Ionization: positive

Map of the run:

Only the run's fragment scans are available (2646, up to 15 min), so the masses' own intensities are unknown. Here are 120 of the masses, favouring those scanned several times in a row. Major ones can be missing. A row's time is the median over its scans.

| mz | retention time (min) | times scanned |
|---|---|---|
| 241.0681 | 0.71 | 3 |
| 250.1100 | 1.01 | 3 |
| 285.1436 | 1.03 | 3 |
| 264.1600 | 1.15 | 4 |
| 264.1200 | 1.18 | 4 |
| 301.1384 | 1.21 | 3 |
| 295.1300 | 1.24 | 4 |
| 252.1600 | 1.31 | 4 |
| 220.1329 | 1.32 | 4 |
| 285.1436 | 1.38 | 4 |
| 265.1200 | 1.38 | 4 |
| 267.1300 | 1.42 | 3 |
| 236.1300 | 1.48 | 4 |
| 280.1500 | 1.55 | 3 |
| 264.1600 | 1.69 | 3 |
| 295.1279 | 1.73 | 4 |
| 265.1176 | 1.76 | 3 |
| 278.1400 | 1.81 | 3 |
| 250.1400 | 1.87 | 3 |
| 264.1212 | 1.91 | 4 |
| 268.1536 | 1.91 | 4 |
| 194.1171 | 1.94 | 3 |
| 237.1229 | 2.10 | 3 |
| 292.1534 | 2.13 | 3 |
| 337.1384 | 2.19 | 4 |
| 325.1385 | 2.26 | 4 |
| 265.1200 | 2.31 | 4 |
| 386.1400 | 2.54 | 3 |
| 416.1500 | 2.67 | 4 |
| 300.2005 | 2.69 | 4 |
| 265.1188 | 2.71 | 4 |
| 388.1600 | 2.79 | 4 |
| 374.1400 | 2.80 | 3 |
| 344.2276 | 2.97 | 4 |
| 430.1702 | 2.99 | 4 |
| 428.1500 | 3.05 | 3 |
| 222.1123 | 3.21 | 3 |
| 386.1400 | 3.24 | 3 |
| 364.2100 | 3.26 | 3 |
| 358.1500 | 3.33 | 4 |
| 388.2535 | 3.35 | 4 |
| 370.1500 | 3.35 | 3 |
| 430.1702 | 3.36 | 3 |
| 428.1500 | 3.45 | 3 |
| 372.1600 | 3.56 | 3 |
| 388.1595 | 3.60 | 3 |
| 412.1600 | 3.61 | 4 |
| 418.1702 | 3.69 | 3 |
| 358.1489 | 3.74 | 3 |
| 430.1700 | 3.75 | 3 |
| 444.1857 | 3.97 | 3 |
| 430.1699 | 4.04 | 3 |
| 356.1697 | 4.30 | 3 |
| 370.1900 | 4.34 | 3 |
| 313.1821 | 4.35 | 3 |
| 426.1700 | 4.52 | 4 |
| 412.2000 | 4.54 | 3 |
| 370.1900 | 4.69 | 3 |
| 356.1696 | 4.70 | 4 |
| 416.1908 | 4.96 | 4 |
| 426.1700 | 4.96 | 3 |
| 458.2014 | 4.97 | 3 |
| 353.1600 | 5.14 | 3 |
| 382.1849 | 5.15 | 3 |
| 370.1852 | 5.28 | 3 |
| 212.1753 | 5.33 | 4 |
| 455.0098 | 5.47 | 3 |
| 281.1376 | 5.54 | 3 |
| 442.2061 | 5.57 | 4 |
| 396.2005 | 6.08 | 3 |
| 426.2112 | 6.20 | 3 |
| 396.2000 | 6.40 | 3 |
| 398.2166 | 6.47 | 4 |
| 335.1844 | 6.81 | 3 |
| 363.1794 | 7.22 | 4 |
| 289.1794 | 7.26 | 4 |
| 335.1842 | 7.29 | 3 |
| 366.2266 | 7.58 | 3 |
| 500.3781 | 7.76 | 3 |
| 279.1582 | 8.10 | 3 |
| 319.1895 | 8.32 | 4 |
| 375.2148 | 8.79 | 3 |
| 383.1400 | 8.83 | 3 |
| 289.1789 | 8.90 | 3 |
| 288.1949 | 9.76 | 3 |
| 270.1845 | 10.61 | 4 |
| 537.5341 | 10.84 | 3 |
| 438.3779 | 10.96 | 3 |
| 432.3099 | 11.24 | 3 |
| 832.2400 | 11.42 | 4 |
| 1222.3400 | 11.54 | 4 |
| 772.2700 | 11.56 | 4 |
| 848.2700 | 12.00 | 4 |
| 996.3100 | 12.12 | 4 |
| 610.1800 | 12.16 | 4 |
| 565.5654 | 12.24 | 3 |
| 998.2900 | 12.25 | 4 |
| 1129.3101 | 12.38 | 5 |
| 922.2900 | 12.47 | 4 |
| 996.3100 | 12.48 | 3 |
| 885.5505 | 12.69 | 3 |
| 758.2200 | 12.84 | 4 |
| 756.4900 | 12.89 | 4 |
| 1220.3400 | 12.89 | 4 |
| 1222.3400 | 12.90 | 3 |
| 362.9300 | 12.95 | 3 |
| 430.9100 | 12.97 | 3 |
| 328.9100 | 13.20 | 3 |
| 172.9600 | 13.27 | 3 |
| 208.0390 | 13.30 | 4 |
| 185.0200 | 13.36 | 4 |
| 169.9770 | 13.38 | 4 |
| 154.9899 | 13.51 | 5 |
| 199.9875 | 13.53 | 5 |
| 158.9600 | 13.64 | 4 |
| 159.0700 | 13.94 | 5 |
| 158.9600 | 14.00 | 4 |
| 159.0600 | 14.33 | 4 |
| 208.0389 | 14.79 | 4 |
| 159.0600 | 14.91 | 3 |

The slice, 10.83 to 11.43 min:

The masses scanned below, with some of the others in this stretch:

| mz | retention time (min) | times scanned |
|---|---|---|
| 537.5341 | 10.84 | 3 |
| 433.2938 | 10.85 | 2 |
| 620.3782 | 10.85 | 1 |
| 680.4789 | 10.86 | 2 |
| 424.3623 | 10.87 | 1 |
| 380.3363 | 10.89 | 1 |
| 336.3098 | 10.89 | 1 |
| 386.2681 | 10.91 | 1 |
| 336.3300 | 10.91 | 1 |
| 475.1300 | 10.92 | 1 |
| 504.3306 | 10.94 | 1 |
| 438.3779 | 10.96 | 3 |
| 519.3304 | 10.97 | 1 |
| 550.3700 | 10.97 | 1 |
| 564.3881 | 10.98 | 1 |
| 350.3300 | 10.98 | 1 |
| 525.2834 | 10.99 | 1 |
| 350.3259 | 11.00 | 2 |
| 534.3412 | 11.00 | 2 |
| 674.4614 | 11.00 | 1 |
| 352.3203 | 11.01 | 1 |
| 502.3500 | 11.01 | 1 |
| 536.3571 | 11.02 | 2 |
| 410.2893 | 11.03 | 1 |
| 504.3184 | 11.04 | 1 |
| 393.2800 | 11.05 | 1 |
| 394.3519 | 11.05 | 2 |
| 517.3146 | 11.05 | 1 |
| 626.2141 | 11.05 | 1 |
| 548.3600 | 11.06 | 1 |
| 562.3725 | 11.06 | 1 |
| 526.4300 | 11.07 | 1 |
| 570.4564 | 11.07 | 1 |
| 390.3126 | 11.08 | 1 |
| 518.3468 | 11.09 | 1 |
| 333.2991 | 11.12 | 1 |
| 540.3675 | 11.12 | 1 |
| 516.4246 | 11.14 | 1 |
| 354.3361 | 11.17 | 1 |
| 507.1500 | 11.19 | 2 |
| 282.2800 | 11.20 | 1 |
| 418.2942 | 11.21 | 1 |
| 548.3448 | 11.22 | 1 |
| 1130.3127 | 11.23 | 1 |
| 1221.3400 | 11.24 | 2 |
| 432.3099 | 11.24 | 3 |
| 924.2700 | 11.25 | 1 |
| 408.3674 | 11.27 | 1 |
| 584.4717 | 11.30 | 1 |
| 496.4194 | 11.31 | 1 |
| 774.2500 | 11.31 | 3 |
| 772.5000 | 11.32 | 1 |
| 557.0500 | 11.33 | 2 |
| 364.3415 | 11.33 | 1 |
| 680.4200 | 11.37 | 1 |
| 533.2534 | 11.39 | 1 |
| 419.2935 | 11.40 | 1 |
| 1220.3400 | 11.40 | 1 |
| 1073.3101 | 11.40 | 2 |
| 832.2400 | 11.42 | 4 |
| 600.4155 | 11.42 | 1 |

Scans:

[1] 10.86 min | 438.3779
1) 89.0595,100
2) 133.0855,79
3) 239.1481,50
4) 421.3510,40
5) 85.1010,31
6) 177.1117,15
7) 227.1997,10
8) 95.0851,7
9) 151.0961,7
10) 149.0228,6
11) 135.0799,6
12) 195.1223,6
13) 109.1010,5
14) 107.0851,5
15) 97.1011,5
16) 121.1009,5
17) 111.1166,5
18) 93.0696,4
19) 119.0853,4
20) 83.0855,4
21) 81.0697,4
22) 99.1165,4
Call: Fragment formulas: 421.3510 C23H49O6+, 239.1481 C10H23O6+, 227.1997 C14H27O2+, 85.1010 C6H13+. Ion C23H52NO6+, likely [M+NH4]+ of C23H48O6; structure open. Confidence 0.96.

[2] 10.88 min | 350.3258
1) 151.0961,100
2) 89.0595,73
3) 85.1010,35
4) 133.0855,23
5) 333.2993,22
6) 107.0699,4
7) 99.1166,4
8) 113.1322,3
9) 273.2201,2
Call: Precursor loses NH3 to 333.2993. Tentatively 2-[2-(2-tridecoxyethoxy)ethoxy]ethanol, CCCCCCCCCCCCCOCCOCCOCCO or a related isomer (C19H40O4, [M+NH4]+). Confidence 0.57.

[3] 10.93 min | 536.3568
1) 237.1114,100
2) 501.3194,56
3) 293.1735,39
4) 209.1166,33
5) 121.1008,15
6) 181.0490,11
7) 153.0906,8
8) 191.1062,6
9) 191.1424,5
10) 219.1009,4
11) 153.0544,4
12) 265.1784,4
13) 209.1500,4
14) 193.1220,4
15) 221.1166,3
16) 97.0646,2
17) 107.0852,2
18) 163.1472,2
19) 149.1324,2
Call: Fragment formulas: 501.3194 C30H45O6+, 293.1735 C17H25O4+, 237.1114 C13H17O4+, 209.1166 C12H17O3+, 181.0490 C9H9O4+, 153.0906 C9H13O2+. The ion is C30H50NO7+. Confidence 0.98.

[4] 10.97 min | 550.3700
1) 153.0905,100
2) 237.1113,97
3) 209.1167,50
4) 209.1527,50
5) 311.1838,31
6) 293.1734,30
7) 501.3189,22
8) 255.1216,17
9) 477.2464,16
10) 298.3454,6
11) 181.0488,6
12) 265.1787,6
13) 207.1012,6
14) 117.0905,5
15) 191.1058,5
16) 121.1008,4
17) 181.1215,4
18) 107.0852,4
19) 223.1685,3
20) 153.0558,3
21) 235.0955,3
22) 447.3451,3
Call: Small ions: 117.0905 C6H13O2+. Candidate ion formulas, none certain: C29H53NNaO7+ 0.22. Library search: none.

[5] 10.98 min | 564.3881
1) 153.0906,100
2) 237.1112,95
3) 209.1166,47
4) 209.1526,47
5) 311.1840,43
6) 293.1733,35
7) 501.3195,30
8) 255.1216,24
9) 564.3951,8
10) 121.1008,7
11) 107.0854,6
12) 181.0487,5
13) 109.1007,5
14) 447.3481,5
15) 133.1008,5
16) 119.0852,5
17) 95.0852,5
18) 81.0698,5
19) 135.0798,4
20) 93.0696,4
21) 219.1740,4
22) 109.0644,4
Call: Assigned product ions: 237.1112 C13H17O4+, 209.1526 C13H21O2+, 209.1166 C12H17O3+, 153.0906 C9H13O2+. Ion C32H54NO7+, likely [M+NH4]+ of C32H50O7; structure open. Confidence 0.86.

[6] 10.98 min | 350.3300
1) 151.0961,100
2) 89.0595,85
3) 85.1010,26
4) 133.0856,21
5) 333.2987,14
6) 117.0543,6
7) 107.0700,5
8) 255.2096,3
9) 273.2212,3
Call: Small ions: 117.0543 C5H9O3+, 107.0700 C4H11O3+, 89.0595 C4H9O2+, 85.1010 C6H13+. Commonly read as 89.0595 (polyethylene glycol unit), though other structures fit. No confident formula. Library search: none.

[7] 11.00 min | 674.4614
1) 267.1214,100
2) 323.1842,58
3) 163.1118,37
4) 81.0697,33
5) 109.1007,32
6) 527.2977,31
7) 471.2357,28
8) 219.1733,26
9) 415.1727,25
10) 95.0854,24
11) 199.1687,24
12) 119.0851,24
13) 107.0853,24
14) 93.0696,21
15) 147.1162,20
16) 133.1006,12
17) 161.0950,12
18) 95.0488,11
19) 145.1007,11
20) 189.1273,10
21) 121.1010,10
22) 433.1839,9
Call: Tentatively CC(C)(C)c1cc(CCC(=O)OCC(CO)(CO)COC(=O)CCc2cc(C(C)(C)C)c(O)c(C(C)(C)C)c2)cc(C(C)(C)C)c1O or a related isomer (C39H60O8, [M+NH4]+). Confidence 0.51.
Candidates for C39H60O8 [M+NH4]+, with the chance of each: CC(C)(C)c1cc(CCC(=O)OCC(CO)(CO)COC(=O)CCc2cc(C(C)(C)C)c(O)c(C(C)(C)C)c2)cc(C(C)(C)C)c1O: 36%; none of these: 64%

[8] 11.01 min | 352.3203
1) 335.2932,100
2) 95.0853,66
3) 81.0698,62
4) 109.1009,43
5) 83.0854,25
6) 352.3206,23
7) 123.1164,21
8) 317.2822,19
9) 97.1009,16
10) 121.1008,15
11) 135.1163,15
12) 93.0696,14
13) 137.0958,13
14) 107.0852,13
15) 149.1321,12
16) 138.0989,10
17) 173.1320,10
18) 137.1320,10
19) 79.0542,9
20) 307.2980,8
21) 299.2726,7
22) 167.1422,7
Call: Precursor loses NH3 to 335.2932, H2O + NH3 to 317.2822. Ion C22H42NO2+, likely [M+NH4]+ of C22H38O2; structure open. Confidence 0.76.

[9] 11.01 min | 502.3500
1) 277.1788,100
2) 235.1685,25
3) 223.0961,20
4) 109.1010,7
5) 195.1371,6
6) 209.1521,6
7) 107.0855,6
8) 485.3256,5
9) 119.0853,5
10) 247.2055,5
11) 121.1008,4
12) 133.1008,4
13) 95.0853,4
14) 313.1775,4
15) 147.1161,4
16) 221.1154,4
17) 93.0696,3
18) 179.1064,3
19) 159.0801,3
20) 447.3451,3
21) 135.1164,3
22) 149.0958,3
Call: Small ions: 119.0853 C9H11+, 109.1010 C8H13+, 107.0855 C8H11+. Candidate ion formulas, none certain: C30H48NO5+ 0.32. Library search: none.

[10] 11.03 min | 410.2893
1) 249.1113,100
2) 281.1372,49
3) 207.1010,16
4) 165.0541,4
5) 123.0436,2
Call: Candidate ion formulas, none certain: C23H40NO5+ 0.16. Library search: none.

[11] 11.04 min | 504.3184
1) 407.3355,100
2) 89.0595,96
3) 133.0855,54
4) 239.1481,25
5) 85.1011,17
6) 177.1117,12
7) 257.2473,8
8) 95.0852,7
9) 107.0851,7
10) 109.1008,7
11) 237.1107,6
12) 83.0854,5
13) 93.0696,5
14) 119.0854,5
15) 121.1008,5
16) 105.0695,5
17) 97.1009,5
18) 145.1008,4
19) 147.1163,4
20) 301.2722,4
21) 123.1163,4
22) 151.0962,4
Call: Fragment formulas: 407.3355 C22H47O6+, 89.0595 C4H9O2+. [M+NH4]+ of C22H46O9S; probably C12-alkyl-5-ethoxy-sulfate, CCCCCCCCCCCCOCCOCCOCCOCCOCCOS(=O)(=O)O or a near isomer. Confidence 0.72.

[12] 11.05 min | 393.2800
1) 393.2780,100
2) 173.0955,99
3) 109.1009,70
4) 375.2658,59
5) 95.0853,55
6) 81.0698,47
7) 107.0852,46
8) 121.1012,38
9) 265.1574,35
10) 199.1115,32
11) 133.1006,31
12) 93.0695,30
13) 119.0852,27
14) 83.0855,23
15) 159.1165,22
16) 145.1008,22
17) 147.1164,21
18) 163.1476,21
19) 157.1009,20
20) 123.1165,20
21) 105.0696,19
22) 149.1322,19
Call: Peaks explained: 173.0955 C12H13O+, 109.1009 C8H13+. Best ion formula, uncertain: C27H37O2+. Confidence 0.77.

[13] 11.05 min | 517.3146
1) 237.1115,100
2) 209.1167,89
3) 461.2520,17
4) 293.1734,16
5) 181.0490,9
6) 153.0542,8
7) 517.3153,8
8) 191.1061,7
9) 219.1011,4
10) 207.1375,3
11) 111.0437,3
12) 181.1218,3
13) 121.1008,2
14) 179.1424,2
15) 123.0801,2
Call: Precursor loses C4H8 to 461.2520. Peaks explained: 461.2520 C26H37O7+, 237.1115 C13H17O4+, 209.1167 C12H17O3+. Ion C30H45O7+, likely [M+H]+ of C30H44O7; structure open. Confidence 0.72.

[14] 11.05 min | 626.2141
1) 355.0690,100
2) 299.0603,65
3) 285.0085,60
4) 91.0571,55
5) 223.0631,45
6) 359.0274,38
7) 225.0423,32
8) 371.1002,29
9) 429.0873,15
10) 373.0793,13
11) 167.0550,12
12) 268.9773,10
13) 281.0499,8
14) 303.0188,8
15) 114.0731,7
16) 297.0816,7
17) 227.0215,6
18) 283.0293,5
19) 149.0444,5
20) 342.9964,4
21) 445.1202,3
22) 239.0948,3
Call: Reads as siloxane background ion. Confidence 0.95.

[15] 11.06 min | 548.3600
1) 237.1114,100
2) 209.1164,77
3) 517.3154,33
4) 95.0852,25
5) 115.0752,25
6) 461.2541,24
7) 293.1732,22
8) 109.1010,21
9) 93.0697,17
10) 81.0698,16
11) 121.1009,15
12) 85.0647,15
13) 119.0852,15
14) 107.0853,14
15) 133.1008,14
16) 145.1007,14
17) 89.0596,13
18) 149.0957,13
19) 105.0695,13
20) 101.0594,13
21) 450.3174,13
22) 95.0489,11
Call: Small ions: 115.0752 C6H11O2+, 109.1010 C8H13+, 95.0852 C7H11+, 93.0697 C7H9+, 81.0698 C6H9+. No confident formula. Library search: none.

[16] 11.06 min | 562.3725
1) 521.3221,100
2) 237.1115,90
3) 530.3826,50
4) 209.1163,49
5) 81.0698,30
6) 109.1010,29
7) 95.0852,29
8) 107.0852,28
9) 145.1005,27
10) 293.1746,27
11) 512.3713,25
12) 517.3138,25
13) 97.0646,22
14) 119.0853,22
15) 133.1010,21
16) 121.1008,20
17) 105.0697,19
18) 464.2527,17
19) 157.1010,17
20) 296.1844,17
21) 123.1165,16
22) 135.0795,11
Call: Precursor loses C2H7N to 517.3138. Assigned product ions: 237.1115 C13H17O4+, 209.1163 C12H17O3+, 81.0698 C6H9+. Best ion formula, uncertain: C32H52NO7+. Confidence 0.58.

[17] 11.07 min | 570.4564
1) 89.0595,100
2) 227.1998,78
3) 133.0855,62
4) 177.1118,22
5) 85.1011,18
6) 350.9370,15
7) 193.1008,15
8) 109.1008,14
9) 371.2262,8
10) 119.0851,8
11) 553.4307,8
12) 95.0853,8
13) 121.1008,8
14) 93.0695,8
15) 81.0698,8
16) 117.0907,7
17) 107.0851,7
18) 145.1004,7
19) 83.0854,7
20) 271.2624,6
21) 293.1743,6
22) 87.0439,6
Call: Ion C29H64NO9+, likely [M+NH4]+ of C29H60O9; structure open. A better scan would help confirm this. Confidence 0.89.
Candidates for C29H60O9 [M+NH4]+, with the chance of each: CCCCCCCCCCCCCOCCOCCOCCOCCOCCOCCOCCOCCO: 19%; CCCCCCCCCCCCOCCOCCOCCOCCOCCOCCOCCOCCOC: 3%; CC(C)CCCCCCCCCCOCCOCCOCCOCCOCCOCCOCCOCCO: 3%; none of these: 75%

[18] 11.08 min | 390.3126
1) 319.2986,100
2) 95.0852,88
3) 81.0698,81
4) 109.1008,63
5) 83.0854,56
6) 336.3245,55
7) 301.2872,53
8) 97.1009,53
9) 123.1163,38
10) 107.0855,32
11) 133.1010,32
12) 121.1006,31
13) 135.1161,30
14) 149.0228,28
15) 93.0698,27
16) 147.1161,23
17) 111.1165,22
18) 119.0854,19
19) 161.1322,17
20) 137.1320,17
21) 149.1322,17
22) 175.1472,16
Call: Small ions: 109.1008 C8H13+, 97.1009 C7H13+, 95.0852 C7H11+, 83.0854 C6H11+, 81.0698 C6H9+. No confident formula. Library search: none.

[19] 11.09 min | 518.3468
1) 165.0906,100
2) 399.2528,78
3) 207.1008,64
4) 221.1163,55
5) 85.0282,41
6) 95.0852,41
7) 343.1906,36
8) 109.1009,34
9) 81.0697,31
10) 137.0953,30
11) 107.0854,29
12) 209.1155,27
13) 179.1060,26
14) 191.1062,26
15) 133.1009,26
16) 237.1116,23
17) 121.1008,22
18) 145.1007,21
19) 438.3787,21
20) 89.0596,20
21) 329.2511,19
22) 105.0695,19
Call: Fragments: 399.2528 C25H35O4+, 221.1163 C13H17O3+, 207.1008 C12H15O3+, 165.0906 C10H13O2+, 95.0852 C7H11+, 85.0282 C4H5O2+. Best ion formula, uncertain: C30H48NO6+. Confidence 0.56.

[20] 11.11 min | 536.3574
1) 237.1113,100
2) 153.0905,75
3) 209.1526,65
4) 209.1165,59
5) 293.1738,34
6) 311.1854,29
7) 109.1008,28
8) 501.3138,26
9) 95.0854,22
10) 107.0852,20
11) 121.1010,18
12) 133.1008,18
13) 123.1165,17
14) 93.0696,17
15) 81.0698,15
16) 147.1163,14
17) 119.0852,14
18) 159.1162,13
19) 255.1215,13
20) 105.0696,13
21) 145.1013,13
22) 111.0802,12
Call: Fragments: 237.1113 C13H17O4+, 209.1526 C13H21O2+, 153.0905 C9H13O2+. Ion C30H50NO7+, likely [M+NH4]+ of C30H46O7; structure open. Confidence 0.82.

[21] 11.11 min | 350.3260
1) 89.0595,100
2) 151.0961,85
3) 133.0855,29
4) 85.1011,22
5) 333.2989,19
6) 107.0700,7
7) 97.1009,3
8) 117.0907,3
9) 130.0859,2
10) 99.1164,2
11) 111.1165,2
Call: Precursor loses NH3 to 333.2989. Tentatively 2-[2-(2-tridecoxyethoxy)ethoxy]ethanol, CCCCCCCCCCCCCOCCOCCOCCO or a related isomer (C19H40O4, [M+NH4]+). Confidence 0.56.

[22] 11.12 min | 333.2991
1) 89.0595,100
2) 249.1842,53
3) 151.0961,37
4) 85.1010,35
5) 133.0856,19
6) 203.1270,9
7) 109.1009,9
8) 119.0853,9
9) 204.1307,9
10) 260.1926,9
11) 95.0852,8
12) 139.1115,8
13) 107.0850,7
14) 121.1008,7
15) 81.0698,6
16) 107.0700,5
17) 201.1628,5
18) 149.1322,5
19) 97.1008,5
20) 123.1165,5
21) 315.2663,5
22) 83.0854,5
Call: Assigned product ions: 151.0961 C6H15O4+, 139.1115 C9H15O+, 119.0853 C9H11+, 109.1009 C8H13+, 95.0852 C7H11+, 85.1010 C6H13+. Tentatively 2-[2-(2-tridecoxyethoxy)ethoxy]ethanol, CCCCCCCCCCCCCOCCOCCOCCO or a related isomer (C19H40O4, [M+H]+). Confidence 0.51. Class: Organooxygen compounds.
Candidates for C19H40O4 [M+H]+, with the chance of each: 2-[2-(2-tridecoxyethoxy)ethoxy]ethanol, CCCCCCCCCCCCCOCCOCCOCCO: 27%; none of these: 73%

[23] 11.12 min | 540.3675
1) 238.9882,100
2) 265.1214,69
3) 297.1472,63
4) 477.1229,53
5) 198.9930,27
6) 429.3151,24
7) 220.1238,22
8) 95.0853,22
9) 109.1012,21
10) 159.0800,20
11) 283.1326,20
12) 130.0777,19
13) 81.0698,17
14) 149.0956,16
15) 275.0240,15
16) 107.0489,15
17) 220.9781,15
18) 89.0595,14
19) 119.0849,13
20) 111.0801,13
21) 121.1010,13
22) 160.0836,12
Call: Small ions: 149.0956 C10H13O+, 109.1012 C8H13+, 107.0489 C7H7O+, 95.0853 C7H11+, 81.0698 C6H9+. No confident formula. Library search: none.

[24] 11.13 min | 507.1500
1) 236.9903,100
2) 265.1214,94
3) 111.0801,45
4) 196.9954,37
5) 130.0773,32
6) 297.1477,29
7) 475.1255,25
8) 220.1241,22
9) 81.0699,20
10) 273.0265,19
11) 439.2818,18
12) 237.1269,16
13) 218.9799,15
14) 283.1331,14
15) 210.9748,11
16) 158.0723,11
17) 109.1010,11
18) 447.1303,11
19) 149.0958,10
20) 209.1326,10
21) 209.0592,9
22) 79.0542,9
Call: Likely calcium adduct ion: CaC15H35N2O12S+. Confidence 0.63.

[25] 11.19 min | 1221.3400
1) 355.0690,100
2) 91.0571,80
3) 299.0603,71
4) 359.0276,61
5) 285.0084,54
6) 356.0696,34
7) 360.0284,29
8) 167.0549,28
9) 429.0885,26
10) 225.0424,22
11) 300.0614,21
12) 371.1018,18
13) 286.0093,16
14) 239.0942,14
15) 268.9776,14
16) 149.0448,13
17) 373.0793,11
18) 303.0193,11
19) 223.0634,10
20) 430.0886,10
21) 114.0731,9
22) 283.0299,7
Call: Reads as siloxane background ion. Confidence 0.95.

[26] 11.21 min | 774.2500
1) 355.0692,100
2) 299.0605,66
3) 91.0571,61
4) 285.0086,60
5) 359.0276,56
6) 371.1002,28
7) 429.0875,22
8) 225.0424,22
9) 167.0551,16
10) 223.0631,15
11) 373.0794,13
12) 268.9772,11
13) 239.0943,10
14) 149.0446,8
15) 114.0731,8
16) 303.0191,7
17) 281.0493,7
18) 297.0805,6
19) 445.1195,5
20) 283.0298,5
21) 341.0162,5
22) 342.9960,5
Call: Reads as siloxane background ion. Confidence 0.95.

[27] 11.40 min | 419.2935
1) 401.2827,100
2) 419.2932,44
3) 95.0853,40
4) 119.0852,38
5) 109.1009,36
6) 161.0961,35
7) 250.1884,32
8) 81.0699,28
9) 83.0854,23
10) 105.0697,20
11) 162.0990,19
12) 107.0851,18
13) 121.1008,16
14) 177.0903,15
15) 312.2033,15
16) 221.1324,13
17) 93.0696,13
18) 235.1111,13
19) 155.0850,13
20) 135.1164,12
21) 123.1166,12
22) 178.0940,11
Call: Precursor loses H2O to 401.2827. Best ion formula, uncertain: C29H39O2+. A better scan would help confirm this. Confidence 0.90.

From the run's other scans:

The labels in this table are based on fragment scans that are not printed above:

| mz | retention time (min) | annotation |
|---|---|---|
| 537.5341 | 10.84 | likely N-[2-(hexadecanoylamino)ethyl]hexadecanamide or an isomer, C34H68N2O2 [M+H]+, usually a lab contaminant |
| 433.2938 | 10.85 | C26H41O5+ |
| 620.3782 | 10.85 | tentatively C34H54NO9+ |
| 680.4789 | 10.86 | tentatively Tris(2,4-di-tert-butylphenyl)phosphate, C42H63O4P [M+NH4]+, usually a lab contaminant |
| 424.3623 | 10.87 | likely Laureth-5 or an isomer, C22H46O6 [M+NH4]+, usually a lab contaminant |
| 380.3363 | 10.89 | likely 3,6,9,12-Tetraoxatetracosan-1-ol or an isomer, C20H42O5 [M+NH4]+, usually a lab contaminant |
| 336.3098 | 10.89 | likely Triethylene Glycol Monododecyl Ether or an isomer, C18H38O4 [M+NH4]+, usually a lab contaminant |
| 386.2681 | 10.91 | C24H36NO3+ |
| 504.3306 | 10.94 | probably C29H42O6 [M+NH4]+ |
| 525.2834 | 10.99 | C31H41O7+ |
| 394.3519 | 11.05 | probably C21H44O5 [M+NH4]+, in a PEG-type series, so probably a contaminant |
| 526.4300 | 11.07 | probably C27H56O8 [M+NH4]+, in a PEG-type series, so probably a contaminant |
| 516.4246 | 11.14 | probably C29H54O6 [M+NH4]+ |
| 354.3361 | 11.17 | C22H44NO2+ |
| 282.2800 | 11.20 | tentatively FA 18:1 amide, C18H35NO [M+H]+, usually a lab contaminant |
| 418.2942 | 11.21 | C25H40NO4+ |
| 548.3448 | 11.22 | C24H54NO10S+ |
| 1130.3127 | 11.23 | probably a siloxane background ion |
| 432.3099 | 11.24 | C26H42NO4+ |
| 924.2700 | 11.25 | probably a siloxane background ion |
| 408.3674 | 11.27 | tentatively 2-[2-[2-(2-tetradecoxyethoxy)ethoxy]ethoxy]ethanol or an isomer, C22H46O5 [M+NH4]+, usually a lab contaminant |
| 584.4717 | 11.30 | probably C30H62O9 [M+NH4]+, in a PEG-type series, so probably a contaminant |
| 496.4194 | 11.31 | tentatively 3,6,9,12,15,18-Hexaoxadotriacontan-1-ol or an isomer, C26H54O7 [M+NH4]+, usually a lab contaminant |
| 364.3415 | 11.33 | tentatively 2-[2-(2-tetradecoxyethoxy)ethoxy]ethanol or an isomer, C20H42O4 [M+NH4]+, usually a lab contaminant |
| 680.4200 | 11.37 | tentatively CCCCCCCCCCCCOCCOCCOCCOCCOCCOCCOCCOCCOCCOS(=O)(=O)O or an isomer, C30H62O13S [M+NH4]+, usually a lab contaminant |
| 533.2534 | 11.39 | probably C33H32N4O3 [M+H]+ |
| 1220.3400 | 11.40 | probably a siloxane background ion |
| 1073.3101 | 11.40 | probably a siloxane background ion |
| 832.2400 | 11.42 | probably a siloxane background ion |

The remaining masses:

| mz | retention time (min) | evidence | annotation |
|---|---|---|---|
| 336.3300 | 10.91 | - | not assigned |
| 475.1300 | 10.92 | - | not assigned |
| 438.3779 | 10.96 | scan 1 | probably C23H48O6 [M+NH4]+, in a PEG-type series, so probably a contaminant |
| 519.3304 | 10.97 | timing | probably [M+H]+ of the molecule that gives 536.3571 (C30H46O7) |
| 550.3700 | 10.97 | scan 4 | not assigned |
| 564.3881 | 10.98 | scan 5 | probably C32H50O7 [M+NH4]+ |
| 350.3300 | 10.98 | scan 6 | not assigned |
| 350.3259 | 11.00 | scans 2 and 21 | tentatively 2-[2-(2-tridecoxyethoxy)ethoxy]ethanol or an isomer, C19H40O4 [M+NH4]+, usually a lab contaminant |
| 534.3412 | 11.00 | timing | probably [M+NH4]+ of the molecule that gives 517.3146 (C30H44O7) |
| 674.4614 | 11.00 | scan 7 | tentatively CC(C)(C)c1cc(CCC(=O)OCC(CO)(CO)COC(=O)CCc2cc(C(C)(C)C)c(O)c(C(C)(C)C)c2)cc(C(C)(C)C)c1O or an isomer, C39H60O8 [M+NH4]+, usually a lab contaminant |
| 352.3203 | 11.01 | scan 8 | probably C22H38O2 [M+NH4]+ |
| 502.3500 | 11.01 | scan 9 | not assigned |
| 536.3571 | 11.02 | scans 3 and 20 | probably C30H46O7 [M+NH4]+ |
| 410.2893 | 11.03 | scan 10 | not assigned |
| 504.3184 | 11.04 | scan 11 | likely C12-alkyl-5-ethoxy-sulfate or an isomer, C22H46O9S [M+NH4]+, usually a lab contaminant |
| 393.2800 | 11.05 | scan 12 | tentatively C27H37O2+ |
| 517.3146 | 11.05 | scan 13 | probably C30H44O7 [M+H]+ |
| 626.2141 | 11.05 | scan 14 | probably a siloxane background ion |
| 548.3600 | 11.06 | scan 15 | not assigned |
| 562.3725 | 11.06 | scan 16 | tentatively C32H52NO7+ |
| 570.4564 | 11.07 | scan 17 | probably C29H60O9 [M+NH4]+, in a PEG-type series, so probably a contaminant |
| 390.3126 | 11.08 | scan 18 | not assigned |
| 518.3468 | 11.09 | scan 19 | tentatively C30H48NO6+ |
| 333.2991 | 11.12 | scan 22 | tentatively 2-[2-(2-tridecoxyethoxy)ethoxy]ethanol or an isomer, C19H40O4 [M+H]+, usually a lab contaminant |
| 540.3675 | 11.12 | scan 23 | not assigned |
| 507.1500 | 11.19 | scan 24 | probably a calcium adduct ion |
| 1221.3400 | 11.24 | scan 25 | probably a siloxane background ion |
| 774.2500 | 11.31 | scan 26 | probably a siloxane background ion |
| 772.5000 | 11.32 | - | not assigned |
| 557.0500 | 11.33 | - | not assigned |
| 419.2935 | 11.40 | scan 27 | tentatively C29H39O2+ |
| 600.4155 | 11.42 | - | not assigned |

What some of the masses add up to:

- At 11.02 min, 2 masses probably come from one molecule, C30H46O7: 536.3571 [M+NH4]+ and 519.3304 [M+H]+.
- At 11.05 min, 2 masses probably come from one molecule, C30H44O7: 517.3146 [M+H]+ and 534.3412 [M+NH4]+.